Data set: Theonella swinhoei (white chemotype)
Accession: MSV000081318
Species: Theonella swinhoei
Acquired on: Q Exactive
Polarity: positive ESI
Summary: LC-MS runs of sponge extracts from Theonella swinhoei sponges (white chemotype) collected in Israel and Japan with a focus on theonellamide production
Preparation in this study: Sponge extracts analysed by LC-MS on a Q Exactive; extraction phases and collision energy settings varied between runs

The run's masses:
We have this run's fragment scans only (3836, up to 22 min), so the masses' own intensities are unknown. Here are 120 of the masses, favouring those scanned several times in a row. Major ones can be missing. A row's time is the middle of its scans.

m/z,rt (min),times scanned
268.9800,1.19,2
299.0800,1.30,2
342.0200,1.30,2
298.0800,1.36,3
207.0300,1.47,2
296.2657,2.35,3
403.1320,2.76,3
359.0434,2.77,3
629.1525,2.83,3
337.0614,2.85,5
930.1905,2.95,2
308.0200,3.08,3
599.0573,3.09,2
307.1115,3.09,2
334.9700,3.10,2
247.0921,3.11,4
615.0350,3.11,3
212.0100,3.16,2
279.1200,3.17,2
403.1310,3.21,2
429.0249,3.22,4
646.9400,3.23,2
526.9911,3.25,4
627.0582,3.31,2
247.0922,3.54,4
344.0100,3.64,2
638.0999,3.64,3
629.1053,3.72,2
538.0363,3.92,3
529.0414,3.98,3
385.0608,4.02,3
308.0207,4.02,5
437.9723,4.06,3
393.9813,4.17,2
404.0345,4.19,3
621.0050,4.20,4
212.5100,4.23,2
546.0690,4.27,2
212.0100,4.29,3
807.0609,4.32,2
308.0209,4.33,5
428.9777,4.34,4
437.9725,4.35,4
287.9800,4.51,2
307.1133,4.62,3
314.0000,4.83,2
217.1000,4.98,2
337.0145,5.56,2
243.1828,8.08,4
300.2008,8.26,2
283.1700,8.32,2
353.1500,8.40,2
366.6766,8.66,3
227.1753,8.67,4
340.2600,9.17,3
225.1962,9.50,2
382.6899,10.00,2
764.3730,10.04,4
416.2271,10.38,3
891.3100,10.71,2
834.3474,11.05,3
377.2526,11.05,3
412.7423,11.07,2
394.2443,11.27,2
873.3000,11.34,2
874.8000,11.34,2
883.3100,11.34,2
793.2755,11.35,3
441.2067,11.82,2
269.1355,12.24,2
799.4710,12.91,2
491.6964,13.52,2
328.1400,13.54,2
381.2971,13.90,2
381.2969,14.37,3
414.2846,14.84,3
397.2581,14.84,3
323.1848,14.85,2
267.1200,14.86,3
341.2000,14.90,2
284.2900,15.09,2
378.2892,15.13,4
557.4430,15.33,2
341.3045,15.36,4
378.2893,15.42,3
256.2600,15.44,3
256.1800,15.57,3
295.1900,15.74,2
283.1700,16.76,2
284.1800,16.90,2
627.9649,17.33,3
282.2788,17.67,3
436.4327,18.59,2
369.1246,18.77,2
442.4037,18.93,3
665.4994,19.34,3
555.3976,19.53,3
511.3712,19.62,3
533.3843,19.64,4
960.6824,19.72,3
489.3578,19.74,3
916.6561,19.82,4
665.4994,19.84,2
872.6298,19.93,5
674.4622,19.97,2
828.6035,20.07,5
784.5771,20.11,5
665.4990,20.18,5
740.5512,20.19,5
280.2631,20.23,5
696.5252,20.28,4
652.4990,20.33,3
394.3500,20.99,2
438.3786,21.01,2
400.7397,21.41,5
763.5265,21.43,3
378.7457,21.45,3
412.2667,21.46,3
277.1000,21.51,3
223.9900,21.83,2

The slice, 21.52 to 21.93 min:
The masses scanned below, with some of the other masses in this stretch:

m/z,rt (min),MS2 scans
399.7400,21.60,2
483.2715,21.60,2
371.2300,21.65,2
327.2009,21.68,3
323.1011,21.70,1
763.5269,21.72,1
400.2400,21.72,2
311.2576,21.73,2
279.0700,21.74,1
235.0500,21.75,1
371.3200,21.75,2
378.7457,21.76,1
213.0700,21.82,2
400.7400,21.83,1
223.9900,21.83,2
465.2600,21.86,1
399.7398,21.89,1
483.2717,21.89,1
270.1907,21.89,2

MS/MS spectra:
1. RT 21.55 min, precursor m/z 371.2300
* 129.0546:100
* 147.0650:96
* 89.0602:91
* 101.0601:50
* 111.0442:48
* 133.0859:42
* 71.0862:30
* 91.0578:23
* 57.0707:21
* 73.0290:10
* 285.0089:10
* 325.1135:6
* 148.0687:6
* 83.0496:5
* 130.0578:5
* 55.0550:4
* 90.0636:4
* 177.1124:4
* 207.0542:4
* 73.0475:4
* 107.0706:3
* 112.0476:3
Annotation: Low-mass fragments fit 133.0859 C6H13O3+, 129.0546 C6H9O3+, 111.0442 C6H7O2+, 101.0601 C5H9O2+, 89.0602 C4H9O2+, 83.0496 C5H7O+, 73.0290 C3H5O2+, 71.0862 C5H11+.

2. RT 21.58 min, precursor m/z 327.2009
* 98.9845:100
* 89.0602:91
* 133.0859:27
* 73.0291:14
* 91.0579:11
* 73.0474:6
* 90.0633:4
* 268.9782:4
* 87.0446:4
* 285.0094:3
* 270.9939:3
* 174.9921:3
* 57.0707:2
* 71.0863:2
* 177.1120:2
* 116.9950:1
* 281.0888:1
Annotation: Ion formula C14H31O8+; adduct and structure open.
Peaks: 73.0291 = C3H5O2+; 89.0602 = C4H9O2+; 133.0859 = C6H13O3+ (C8H18O5 lost)

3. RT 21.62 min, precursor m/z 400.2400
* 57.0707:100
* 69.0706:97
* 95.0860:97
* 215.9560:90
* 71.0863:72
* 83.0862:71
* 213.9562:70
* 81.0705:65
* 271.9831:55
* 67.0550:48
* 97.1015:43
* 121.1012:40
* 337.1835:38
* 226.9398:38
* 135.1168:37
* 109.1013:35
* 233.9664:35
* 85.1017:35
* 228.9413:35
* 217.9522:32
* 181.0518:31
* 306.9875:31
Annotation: Low-mass fragments fit 135.1168 C10H15+, 121.1012 C9H13+, 109.1013 C8H13+, 97.1015 C7H13+, 95.0860 C7H11+, 85.1017 C6H13+, 83.0862 C6H11+, 81.0705 C6H9+, 71.0863 C5H11+, 69.0706 C5H9+, 67.0550 C5H7+.

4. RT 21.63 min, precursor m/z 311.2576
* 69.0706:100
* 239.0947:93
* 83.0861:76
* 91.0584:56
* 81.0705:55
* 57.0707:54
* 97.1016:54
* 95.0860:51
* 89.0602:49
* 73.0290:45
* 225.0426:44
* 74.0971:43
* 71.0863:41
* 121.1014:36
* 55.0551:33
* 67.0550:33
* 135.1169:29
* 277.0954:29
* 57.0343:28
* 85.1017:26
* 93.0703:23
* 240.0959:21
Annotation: A weak lead: MG 16:1, C19H36O4, [M+H-H2O]+.
Peaks: 55.0551 = C4H7+; 57.0343 = C3H5O+; 57.0707 = C4H9+; 67.0550 = C5H7+; 69.0706 = C5H9+; 71.0863 = C5H11+; 73.0290 = C3H5O2+; 81.0705 = C6H9+; 83.0861 = C6H11+; 85.1017 = C6H13+; 93.0703 = C7H9+; 95.0860 = C7H11+; 97.1016 = C7H13+; 121.1014 = C9H13+ (C10H22O3 lost); 135.1169 = C10H15+ (C9H20O3 lost)

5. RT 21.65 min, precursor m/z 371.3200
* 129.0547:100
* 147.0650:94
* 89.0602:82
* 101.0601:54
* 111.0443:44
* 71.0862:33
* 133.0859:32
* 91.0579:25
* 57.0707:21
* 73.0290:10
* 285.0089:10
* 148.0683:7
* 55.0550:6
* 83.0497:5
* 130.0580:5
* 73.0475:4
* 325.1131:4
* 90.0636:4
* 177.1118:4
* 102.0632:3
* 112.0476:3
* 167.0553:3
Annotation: Low-mass fragments fit 133.0859 C6H13O3+, 129.0547 C6H9O3+, 111.0443 C6H7O2+, 101.0601 C5H9O2+, 89.0602 C4H9O2+, 83.0497 C5H7O+, 73.0290 C3H5O2+, 71.0862 C5H11+.

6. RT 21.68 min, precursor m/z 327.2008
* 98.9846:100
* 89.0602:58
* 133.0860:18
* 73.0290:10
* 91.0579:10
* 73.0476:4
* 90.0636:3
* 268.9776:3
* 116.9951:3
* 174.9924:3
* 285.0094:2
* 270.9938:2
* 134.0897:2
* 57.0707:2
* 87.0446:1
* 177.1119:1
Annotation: Ion formula C14H31O8+; adduct and structure open. Much of the strong signal is not assigned to this ion.

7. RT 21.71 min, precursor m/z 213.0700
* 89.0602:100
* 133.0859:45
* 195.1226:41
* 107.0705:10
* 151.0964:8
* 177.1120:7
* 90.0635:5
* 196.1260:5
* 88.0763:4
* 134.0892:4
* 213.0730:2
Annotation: No annotation.

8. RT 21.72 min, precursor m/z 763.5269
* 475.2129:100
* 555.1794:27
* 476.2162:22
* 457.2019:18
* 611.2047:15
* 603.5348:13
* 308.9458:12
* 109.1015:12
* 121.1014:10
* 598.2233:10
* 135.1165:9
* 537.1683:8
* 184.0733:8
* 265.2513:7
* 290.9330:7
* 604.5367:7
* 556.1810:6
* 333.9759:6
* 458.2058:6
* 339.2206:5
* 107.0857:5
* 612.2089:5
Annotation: Low-mass fragments fit 121.1014 C9H13+, 109.1015 C8H13+.

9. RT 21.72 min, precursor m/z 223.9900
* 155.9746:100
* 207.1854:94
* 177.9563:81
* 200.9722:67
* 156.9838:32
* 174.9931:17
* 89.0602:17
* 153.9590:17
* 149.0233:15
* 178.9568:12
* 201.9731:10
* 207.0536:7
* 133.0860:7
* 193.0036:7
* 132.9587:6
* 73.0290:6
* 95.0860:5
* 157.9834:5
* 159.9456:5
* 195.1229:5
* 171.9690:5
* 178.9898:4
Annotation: Reads as inorganic or metal-containing ion.

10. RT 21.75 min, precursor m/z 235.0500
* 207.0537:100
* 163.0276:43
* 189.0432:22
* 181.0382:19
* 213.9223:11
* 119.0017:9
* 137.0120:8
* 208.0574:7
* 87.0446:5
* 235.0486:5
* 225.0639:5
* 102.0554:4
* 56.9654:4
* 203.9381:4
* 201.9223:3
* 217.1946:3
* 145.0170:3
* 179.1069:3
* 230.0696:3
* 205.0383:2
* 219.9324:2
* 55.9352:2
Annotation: Reads as metal adduct ion.

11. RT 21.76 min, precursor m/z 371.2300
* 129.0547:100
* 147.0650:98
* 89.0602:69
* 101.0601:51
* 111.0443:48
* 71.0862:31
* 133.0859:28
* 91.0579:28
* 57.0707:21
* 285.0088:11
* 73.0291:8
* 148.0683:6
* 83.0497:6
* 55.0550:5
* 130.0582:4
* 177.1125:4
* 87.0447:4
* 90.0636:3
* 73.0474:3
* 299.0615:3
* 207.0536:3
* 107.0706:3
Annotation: Low-mass fragments fit 129.0547 C6H9O3+, 111.0443 C6H7O2+, 101.0601 C5H9O2+, 89.0602 C4H9O2+, 83.0497 C5H7O+, 73.0291 C3H5O2+, 71.0862 C5H11+.

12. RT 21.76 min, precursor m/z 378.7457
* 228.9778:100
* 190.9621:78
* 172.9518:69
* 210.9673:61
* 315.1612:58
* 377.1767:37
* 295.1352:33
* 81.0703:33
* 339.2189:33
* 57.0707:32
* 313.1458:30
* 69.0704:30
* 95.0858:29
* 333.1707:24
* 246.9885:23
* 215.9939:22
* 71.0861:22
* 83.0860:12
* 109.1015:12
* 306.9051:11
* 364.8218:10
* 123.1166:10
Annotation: Low-mass fragments fit 109.1015 C8H13+, 95.0858 C7H11+, 83.0860 C6H11+, 81.0703 C6H9+, 71.0861 C5H11+, 69.0704 C5H9+.

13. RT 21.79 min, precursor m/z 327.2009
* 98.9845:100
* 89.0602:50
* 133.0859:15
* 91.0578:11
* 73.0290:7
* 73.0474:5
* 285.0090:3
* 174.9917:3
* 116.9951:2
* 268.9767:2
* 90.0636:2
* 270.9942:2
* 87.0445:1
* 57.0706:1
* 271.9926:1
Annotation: Ion formula C14H31O8+; adduct and structure open. Much of the strong signal is not assigned to this ion.

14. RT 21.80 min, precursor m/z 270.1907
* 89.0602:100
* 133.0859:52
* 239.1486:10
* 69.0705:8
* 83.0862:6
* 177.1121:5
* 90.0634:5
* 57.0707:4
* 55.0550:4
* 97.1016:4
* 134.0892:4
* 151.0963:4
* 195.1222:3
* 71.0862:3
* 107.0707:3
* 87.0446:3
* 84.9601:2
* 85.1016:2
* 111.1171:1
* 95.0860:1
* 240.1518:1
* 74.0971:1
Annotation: Tentatively 2,5,8,11,14-Pentaoxahexadecan-16-ol, COCCOCCOCCOCCOCCO or a related isomer (C11H24O6, [M+NH4]+). Likely class: Organooxygen compounds.
Possible structures for C11H24O6 [M+NH4]+ (probability): 2,5,8,11,14-Pentaoxahexadecan-16-ol, COCCOCCOCCOCCOCCO 41%; something else 59%
Peaks: 55.0550 = C4H7+; 57.0707 = C4H9+; 69.0705 = C5H9+; 83.0862 = C6H11+; 89.0602 = C4H9O2+; 97.1016 = C7H13+; 133.0859 = C6H13O3+; 177.1121 = C8H17O4+

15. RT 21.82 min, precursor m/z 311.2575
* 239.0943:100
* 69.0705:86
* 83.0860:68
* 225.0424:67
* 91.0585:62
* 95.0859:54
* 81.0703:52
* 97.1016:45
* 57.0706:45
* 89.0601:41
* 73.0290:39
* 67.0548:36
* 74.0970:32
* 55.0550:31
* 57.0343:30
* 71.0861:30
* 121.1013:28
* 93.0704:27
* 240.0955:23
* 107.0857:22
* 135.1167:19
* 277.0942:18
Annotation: Ion formula C19H35O3+; adduct and structure open.
Peaks: 55.0550 = C4H7+; 57.0343 = C3H5O+; 57.0706 = C4H9+; 67.0548 = C5H7+; 69.0705 = C5H9+; 71.0861 = C5H11+; 73.0290 = C3H5O2+; 81.0703 = C6H9+; 83.0860 = C6H11+; 93.0704 = C7H9+; 95.0859 = C7H11+; 97.1016 = C7H13+; 107.0857 = C8H11+; 121.1013 = C9H13+ (C10H22O3 lost); 135.1167 = C10H15+ (C9H20O3 lost)

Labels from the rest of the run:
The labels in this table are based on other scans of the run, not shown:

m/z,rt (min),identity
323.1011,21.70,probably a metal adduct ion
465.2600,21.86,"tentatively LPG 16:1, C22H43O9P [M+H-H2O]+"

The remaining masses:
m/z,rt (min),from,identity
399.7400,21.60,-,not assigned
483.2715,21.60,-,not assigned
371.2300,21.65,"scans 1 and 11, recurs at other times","not assigned (perhaps background, or a peak's tail)"
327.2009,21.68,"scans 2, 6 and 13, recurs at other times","C14H31O8+ (perhaps background, or a peak's tail)"
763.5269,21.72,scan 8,not assigned
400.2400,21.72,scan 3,not assigned
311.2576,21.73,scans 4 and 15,"tentatively MG 16:1, C19H36O4 [M+H-H2O]+"
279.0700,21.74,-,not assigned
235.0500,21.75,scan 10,probably a metal adduct ion
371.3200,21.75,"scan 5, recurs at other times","not assigned (perhaps background, or a peak's tail)"
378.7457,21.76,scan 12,not assigned
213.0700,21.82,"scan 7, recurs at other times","not assigned (perhaps background, or a peak's tail)"
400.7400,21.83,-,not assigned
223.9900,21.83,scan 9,probably an inorganic or metal-containing ion
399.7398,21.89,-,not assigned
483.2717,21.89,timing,probably [M+H]+ of the molecule that gives 465.2600 (tentatively LPG 16:1)
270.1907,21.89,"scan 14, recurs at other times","tentatively 2,5,8,11,14-Pentaoxahexadecan-16-ol or an isomer, C11H24O6 [M+NH4]+, usually a lab contaminant (perhaps background, or a peak's tail)"

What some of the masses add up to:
- At 21.86 min, 2 masses probably come from one molecule, tentatively LPG 16:1 (C22H43O9P): 465.2600 [M+H-H2O]+ and 483.2717 [M+H]+.